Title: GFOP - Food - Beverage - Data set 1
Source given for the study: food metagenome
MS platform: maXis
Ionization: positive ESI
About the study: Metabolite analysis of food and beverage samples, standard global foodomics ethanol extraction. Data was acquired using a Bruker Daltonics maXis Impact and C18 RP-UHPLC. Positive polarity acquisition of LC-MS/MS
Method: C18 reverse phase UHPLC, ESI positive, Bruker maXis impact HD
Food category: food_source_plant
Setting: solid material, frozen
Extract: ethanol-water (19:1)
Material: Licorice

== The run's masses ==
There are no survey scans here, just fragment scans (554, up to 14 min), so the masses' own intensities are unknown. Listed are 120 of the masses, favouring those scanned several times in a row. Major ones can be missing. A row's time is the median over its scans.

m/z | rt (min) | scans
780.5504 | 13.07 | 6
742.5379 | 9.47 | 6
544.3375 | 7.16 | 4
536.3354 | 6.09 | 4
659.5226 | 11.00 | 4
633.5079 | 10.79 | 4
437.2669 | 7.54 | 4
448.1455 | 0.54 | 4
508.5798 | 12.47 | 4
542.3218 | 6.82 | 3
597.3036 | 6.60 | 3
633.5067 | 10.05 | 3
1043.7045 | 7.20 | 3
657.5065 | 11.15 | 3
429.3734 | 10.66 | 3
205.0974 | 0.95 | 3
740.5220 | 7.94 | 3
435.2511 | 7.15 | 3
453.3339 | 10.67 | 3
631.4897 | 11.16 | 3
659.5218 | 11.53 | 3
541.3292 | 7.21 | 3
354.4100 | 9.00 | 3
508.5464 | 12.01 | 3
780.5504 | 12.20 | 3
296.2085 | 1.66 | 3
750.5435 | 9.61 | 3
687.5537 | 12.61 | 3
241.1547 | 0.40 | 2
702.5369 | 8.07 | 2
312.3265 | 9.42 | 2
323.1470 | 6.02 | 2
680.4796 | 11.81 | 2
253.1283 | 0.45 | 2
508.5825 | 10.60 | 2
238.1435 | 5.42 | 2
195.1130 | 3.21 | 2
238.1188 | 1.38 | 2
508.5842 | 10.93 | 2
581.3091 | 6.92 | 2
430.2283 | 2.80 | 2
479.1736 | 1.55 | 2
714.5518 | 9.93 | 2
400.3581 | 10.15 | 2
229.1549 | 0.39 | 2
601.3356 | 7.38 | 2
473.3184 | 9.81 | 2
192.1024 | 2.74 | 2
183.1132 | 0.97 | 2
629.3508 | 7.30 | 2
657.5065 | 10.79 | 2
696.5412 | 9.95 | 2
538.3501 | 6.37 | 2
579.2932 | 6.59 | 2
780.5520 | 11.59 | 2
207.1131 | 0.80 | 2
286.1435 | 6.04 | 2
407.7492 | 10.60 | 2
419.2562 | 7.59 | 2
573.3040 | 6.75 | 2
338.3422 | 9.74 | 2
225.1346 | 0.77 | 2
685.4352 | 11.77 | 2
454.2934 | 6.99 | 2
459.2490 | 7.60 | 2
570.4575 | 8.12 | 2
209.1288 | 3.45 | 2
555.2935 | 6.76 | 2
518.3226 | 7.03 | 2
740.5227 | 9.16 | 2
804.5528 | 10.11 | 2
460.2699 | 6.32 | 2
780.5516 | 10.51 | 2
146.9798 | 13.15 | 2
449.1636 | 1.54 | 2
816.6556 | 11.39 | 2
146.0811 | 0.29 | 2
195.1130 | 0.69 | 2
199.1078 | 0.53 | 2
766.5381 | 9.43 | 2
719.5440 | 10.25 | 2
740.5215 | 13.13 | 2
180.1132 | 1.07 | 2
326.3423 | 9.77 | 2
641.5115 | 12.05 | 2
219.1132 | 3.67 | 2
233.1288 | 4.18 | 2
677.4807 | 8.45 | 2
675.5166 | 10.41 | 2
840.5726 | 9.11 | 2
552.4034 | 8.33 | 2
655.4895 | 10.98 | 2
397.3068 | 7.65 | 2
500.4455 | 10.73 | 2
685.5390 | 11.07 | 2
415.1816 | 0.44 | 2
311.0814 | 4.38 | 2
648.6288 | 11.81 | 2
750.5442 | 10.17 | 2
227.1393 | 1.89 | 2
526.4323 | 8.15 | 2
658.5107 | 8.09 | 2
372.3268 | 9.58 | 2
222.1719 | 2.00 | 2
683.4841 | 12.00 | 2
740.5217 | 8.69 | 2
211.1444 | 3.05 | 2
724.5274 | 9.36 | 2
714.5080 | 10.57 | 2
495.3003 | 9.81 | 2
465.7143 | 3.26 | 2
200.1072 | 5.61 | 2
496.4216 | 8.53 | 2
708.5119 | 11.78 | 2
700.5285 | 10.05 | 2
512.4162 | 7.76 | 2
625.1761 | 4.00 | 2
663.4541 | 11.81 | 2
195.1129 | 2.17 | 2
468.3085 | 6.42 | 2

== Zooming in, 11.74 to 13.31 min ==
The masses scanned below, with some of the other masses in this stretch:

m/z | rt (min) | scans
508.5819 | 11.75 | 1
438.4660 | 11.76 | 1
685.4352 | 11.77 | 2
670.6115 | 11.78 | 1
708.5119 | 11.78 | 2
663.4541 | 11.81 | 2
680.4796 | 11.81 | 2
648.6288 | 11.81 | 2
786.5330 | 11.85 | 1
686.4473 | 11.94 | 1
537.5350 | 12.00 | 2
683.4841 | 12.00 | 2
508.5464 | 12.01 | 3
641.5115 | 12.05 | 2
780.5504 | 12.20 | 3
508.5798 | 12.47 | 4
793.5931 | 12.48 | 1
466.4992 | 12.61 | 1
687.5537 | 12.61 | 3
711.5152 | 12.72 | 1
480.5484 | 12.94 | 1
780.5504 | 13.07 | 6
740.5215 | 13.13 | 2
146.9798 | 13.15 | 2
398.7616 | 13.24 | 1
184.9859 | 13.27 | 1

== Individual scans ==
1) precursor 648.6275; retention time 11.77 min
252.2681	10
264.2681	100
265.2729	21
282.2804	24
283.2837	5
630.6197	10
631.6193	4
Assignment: ceramide; Cer 18:1;O2/24:1; C42H81NO3; [M+H]+.
Peak formulas, by exact mass:
  m/z 630.6197 C42H80NO2+ (loss of H2O)
  m/z 264.2681 C18H34N+
  m/z 252.2681 C17H34N+

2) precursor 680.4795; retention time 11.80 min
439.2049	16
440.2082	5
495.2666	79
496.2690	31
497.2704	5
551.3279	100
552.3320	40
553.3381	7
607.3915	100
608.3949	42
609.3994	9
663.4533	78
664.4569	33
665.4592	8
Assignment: Likely Tris(2,4-di-tert-butylphenyl)phosphate, CC(C)(C)c1ccc(OP(=O)(Oc2ccc(C(C)(C)C)cc2C(C)(C)C)Oc2ccc(C(C)(C)C)cc2C(C)(C)C)c(C(C)(C)C)c1 (C42H63O4P, [M+NH4]+). Likely class: Organic phosphoric acids and derivatives.
Peak formulas, by exact mass:
  m/z 663.4533 C42H64O4P+ (loss of NH3)
  m/z 607.3915 C38H56O4P+ (loss of C4H11N)
  m/z 551.3279 C34H48O4P+
  m/z 495.2666 C30H40O4P+
Possible structures for C42H63O4P [M+NH4]+ (probability):
  80% Tris(2,4-di-tert-butylphenyl)phosphate, CC(C)(C)c1ccc(OP(=O)(Oc2ccc(C(C)(C)C)cc2C(C)(C)C)Oc2ccc(C(C)(C)C)cc2C(C)(C)C)c(C(C)(C)C)c1
  20% none of these

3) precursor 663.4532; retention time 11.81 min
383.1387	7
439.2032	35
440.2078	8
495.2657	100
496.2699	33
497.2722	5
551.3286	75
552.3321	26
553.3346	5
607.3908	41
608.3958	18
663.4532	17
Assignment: Appears at about the same time as scan 2, and together they fit one molecule, C42H63O4P, as [M+NH4]+ there and [M+H]+ here. C42H63O4P, seen as [M+H]+. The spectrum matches Tris(2,4-di-tert-butylphenyl)phosphate, CC(C)(C)c1ccc(OP(=O)(Oc2ccc(C(C)(C)C)cc2C(C)(C)C)Oc2ccc(C(C)(C)C)cc2C(C)(C)C)c(C(C)(C)C)c1 (MSI level 2). (Organic phosphoric acids and derivatives).
Peak formulas, by exact mass:
  m/z 663.4532 C42H64O4P+ (precursor)
  m/z 607.3908 C38H56O4P+ (loss of C4H8)
  m/z 551.3286 C34H48O4P+
  m/z 495.2657 C30H40O4P+
  m/z 439.2032 C26H32O4P+
  m/z 383.1387 C22H24O4P+

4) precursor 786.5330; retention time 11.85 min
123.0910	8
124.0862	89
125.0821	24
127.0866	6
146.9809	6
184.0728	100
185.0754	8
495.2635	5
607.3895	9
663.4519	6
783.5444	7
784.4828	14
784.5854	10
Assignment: Low-mass fragments fit 127.0866 C6H11N2O+, 125.0821 C5H9N4+, 124.0862 C6H10N3+, 123.0910 C7H11N2+. Formula: undetermined. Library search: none.

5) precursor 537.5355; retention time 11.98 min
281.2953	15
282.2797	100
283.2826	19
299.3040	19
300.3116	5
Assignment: [M+H]+ of C34H68N2O2; a weak lead is N-[2-(hexadecanoylamino)ethyl]hexadecanamide, CCCCCCCCCCCCCCCC(=O)NCCNC(=O)CCCCCCCCCCCCCCC or something close to it. Likely class: Fatty Acyls.
Peak formulas, by exact mass:
  m/z 299.3040 C18H39N2O+
  m/z 282.2797 C18H36NO+
  m/z 281.2953 C18H37N2+

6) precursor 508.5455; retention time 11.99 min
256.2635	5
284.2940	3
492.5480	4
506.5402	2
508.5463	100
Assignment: Composition C34H70NO+; not identified further.
Peak formulas, by exact mass:
  m/z 284.2940 C18H38NO+
  m/z 256.2635 C16H34NO+
Possible structures for C34H69NO [M+H]+ (probability):
  32% N-octadecylhexadecanamide, CCCCCCCCCCCCCCCCCCNC(=O)CCCCCCCCCCCCCCC
  10% N-hexadecyloctadecanamide, CCCCCCCCCCCCCCCCCC(=O)NCCCCCCCCCCCCCCCC
  58% none of these

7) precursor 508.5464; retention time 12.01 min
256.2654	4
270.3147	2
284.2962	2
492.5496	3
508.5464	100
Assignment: Tentative composition C34H70NO+.

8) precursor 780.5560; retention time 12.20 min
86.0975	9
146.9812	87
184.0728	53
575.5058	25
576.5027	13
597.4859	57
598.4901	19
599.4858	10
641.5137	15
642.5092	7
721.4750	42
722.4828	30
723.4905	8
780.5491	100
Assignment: C42H80NNaO8P+; most likely C42H80NO8P as [M+Na]+. No structure assigned. Likely class: Glycerophospholipids.
Peak formulas, by exact mass:
  m/z 780.5491 C42H80NNaO8P+ (precursor)
  m/z 723.4905 C39H73NaO8P+ (loss of C3H7N)
  m/z 722.4828 C39H72NaO8P+•
  m/z 721.4750 C39H71NaO8P+ (loss of C3H9N)
  m/z 642.5092 C40H68NO5+
  m/z 641.5137 C41H69O5+
  m/z 575.5058 C40H65NO+•
  m/z 146.9812 C2H5NaO4P+

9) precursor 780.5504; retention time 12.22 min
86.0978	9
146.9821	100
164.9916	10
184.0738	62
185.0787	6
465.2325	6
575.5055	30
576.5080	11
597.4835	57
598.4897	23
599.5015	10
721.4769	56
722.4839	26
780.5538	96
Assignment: Tentatively the lipid PC 34:2 (C42H80NO8P, [M+Na]+).
Peak formulas, by exact mass:
  m/z 780.5538 C42H80NNaO8P+ (precursor)
  m/z 722.4839 C39H72NaO8P+•
  m/z 721.4769 C39H71NaO8P+ (loss of C3H9N)
  m/z 575.5055 C40H65NO+•
  m/z 164.9916 C2H7NaO5P+
  m/z 146.9821 C2H5NaO4P+

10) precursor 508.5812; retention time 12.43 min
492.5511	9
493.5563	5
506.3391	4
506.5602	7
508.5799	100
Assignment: Composition C35H74N+; not identified further.
Peak formulas, by exact mass:
  m/z 508.5799 C35H74N+ (precursor)
  m/z 492.5511 C34H70N+ (loss of CH4)

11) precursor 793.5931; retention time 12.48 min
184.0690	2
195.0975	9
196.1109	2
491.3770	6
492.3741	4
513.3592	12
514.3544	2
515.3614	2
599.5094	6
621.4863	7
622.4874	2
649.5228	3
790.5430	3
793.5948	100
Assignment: Tentative composition C48H82NaO7+. A better scan would help confirm this.

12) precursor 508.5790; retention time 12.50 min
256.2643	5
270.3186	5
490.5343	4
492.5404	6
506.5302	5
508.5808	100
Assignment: Likely inorganic or metal-containing ion.

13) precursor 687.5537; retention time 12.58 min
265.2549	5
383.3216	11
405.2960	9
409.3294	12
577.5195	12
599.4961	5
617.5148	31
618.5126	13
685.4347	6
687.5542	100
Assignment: C41H76NaO6+; most likely C41H76O6 as [M+Na]+. No structure assigned. Likely class: Glycerolipids.
Peak formulas, by exact mass:
  m/z 687.5542 C41H76NaO6+ (precursor)
  m/z 617.5148 C39H69O5+
  m/z 577.5195 C37H69O4+
  m/z 405.2960 C23H42NaO4+

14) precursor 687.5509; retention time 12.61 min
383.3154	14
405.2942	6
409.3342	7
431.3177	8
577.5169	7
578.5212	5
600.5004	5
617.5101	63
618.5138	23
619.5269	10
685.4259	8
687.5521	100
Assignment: C41H76NaO6+; most likely C41H76O6 as [M+Na]+. No structure assigned. Likely class: Glycerolipids.
Peak formulas, by exact mass:
  m/z 687.5521 C41H76NaO6+ (precursor)
  m/z 617.5101 C37H70NaO5+ (loss of C4H6O)
  m/z 383.3154 C23H43O4+

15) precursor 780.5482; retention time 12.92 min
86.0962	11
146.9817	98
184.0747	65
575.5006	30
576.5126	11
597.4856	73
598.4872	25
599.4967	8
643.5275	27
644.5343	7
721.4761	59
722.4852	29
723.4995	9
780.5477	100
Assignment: C42H80NNaO8P+; most likely C42H80NO8P as [M+Na]+. No structure assigned. Likely class: Glycerophospholipids.
Peak formulas, by exact mass:
  m/z 780.5477 C42H80NNaO8P+ (precursor)
  m/z 722.4852 C39H72NaO8P+•
  m/z 721.4761 C39H71NaO8P+ (loss of C3H9N)
  m/z 184.0747 C12H10NO+
  m/z 146.9817 C2H5NaO4P+
  m/z 86.0962 C5H12N+

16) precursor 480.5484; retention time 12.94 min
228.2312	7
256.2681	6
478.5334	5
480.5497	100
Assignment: Tentative composition C33H70N+. A better scan would help confirm this.

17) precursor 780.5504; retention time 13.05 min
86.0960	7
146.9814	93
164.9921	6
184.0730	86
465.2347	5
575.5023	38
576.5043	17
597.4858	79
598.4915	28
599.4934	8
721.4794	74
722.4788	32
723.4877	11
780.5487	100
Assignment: Composition C42H80NNaO8P+; not identified further. Likely class: Glycerophospholipids.
Peak formulas, by exact mass:
  m/z 780.5487 C42H80NNaO8P+ (precursor)
  m/z 721.4794 C39H71NaO8P+ (loss of C3H9N)
  m/z 164.9921 C2H7NaO5P+
  m/z 146.9814 C2H5NaO4P+
  m/z 86.0960 C5H12N+

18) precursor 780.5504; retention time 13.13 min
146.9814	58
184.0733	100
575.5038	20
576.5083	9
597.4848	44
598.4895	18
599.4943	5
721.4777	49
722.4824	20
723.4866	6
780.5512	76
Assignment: Tentative composition C42H80NNaO8P+. Likely class: Glycerophospholipids.
Peak formulas, by exact mass:
  m/z 780.5512 C42H80NNaO8P+ (precursor)
  m/z 721.4777 C39H71NaO8P+ (loss of C3H9N)
  m/z 575.5038 C37H67O4+
  m/z 146.9814 C2H5NaO4P+

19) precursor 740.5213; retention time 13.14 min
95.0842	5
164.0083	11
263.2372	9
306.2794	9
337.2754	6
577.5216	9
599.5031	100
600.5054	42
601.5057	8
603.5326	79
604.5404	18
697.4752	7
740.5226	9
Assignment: Tentative composition C41H75NO8P+.
Peak formulas, by exact mass:
  m/z 740.5226 C41H75NO8P+ (precursor)
  m/z 603.5326 C39H71O4+
  m/z 599.5031 C39H67O4+
  m/z 306.2794 C20H36NO+
  m/z 263.2372 C18H31O+

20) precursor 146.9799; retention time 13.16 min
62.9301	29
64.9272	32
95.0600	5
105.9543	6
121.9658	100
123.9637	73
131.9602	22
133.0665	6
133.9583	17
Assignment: Likely inorganic or metal-containing ion.

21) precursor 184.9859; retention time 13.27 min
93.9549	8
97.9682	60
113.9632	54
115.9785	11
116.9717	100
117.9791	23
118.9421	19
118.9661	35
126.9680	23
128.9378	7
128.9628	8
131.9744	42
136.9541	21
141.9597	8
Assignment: Likely inorganic or metal-containing ion. A better scan would help confirm this.

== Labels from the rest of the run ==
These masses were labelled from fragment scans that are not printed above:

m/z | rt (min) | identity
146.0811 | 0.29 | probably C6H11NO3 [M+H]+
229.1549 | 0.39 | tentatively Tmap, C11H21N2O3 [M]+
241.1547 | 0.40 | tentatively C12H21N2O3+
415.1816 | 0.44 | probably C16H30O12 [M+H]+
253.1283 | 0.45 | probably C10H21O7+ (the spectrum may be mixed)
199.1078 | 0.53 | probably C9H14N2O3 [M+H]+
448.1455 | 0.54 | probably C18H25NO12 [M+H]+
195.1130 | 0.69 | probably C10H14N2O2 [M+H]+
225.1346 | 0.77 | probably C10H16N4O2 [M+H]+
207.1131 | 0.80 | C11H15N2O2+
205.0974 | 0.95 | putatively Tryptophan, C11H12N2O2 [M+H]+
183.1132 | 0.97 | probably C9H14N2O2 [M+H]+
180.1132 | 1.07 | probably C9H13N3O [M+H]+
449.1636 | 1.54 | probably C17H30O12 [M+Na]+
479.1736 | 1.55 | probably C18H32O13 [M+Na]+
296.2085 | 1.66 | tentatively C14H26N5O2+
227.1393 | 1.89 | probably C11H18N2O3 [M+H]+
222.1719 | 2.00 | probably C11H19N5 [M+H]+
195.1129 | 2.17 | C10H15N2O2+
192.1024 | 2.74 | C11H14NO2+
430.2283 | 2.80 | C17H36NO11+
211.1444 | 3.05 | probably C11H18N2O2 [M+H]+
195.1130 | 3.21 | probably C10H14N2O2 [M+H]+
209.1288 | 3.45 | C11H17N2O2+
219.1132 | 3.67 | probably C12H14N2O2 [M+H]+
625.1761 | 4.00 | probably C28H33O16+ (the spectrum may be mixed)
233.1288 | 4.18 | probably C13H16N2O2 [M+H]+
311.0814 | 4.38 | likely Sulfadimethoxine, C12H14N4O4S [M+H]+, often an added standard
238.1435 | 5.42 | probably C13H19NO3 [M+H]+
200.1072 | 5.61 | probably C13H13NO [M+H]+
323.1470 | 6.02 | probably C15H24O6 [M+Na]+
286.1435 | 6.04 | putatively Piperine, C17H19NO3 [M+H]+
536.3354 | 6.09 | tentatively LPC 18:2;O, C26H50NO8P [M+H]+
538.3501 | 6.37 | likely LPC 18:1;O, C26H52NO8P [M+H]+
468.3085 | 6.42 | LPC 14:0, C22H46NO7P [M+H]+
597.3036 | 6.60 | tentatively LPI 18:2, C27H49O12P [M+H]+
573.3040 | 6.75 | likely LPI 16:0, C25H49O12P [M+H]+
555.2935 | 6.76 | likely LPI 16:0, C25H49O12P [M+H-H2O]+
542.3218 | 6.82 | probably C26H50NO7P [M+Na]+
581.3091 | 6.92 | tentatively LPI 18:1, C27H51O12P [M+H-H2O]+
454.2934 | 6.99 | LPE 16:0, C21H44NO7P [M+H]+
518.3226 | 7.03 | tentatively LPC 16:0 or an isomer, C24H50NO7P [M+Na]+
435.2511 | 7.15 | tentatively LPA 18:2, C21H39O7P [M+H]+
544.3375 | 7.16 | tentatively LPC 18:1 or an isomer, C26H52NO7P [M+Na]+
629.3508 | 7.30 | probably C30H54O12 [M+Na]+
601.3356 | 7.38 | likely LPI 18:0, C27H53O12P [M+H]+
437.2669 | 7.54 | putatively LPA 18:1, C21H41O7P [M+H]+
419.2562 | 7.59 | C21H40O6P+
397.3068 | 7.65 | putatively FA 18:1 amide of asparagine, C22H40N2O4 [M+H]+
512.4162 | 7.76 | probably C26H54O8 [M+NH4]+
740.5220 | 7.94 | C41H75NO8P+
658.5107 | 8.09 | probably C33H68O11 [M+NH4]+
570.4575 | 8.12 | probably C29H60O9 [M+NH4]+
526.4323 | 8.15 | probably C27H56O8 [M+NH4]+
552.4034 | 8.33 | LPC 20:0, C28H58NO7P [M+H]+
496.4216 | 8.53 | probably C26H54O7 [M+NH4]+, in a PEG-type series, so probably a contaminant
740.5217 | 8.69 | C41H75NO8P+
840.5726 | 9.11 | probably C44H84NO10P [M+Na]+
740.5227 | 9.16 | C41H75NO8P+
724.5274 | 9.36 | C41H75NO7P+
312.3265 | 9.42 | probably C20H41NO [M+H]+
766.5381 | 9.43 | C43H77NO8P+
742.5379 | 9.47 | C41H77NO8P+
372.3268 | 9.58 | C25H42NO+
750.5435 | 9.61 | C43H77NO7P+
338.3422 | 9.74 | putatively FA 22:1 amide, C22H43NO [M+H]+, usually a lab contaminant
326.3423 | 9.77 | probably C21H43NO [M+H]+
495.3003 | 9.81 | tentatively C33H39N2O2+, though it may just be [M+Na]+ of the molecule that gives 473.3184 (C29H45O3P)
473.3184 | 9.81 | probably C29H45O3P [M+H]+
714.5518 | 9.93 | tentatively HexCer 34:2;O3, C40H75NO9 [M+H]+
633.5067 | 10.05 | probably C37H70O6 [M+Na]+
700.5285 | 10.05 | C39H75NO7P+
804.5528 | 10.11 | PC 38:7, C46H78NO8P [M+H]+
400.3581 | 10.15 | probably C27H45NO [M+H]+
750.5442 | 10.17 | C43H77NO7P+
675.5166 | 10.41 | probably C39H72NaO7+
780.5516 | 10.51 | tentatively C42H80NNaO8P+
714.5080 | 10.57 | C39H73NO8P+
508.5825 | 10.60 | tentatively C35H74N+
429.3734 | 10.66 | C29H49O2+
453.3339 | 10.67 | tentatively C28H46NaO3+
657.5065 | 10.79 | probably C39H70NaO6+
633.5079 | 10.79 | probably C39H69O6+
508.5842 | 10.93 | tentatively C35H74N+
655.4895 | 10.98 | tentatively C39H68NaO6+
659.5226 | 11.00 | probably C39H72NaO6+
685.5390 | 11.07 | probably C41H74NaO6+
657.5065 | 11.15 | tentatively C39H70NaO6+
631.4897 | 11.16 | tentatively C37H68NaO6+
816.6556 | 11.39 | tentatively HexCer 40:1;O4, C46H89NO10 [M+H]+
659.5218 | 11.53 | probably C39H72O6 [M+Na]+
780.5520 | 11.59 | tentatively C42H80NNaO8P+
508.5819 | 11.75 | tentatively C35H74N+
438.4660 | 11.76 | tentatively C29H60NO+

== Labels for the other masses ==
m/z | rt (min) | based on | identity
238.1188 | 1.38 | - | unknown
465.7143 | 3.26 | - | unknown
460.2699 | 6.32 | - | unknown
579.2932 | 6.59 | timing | probably [M+H-H2O]+ of the molecule that gives 597.3036 (tentatively LPI 18:2)
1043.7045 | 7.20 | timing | probably [2M+H]+ of the molecule that gives 544.3375 (tentatively LPC 18:1 or an isomer)
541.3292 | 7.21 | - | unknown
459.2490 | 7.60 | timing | probably [M+Na]+ of the molecule that gives 437.2669 (putatively LPA 18:1)
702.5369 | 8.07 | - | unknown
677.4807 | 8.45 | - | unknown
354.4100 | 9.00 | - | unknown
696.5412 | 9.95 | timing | probably [M+H-H2O]+ of the molecule that gives 714.5518 (tentatively HexCer 34:2;O3)
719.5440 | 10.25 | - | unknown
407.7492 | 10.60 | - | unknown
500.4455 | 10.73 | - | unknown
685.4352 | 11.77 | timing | probably [M+Na]+ of the molecule that gives 663.4541 (putatively Tris(2,4-di-tert-butylphenyl)phosphate), usually a lab contaminant
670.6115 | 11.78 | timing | probably [M+Na]+ of the molecule that gives 648.6288 (Cer 18:1;O2/24:1)
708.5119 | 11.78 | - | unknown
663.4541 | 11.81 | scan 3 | putatively Tris(2,4-di-tert-butylphenyl)phosphate, C42H63O4P [M+H]+, usually a lab contaminant
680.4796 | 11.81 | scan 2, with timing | probably [M+NH4]+ of the molecule that gives 663.4541 (putatively Tris(2,4-di-tert-butylphenyl)phosphate), usually a lab contaminant
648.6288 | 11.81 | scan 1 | Cer 18:1;O2/24:1, C42H81NO3 [M+H]+
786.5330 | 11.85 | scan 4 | unknown
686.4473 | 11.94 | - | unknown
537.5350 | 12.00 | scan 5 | tentatively N-[2-(hexadecanoylamino)ethyl]hexadecanamide or an isomer, C34H68N2O2 [M+H]+, usually a lab contaminant
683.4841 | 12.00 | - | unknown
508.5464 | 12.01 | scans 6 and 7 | C34H70NO+
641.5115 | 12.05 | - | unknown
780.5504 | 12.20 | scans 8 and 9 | tentatively PC 34:2, C42H80NO8P [M+Na]+
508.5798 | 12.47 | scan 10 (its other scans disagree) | C35H74N+
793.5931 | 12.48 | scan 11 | tentatively C48H82NaO7+
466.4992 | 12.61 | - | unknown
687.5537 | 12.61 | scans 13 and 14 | probably C41H76O6 [M+Na]+
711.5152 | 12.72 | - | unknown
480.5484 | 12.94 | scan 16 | tentatively C33H70N+
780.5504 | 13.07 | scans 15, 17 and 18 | probably C42H80NO8P [M+Na]+
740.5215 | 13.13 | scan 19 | tentatively C41H75NO8P+
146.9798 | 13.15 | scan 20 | probably an inorganic or metal-containing ion
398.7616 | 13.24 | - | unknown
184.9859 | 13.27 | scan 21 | probably an inorganic or metal-containing ion

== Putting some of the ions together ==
- At 6.60 min, 2 masses probably come from one molecule, tentatively LPI 18:2 (C27H49O12P): 597.3036 [M+H]+ and 579.2932 [M+H-H2O]+.
- At 7.16 min, 2 masses probably come from one molecule, tentatively LPC 18:1 or an isomer (C26H52NO7P): 544.3375 [M+Na]+ and 1043.7045 [2M+H]+.
- At 7.54 min, 2 masses probably come from one molecule, putatively LPA 18:1 (C21H41O7P): 437.2669 [M+H]+ and 459.2490 [M+Na]+.
- At 9.93 min, 2 masses probably come from one molecule, tentatively HexCer 34:2;O3 (C40H75NO9): 714.5518 [M+H]+ and 696.5412 [M+H-H2O]+.
- At 11.81 min, 3 masses probably come from one molecule, putatively Tris(2,4-di-tert-butylphenyl)phosphate (C42H63O4P), usually a lab contaminant: 663.4541 [M+H]+, 685.4352 [M+Na]+ and 680.4796 [M+NH4]+.
- At 11.81 min, 2 masses probably come from one molecule, Cer 18:1;O2/24:1 (C42H81NO3): 648.6288 [M+H]+ and 670.6115 [M+Na]+.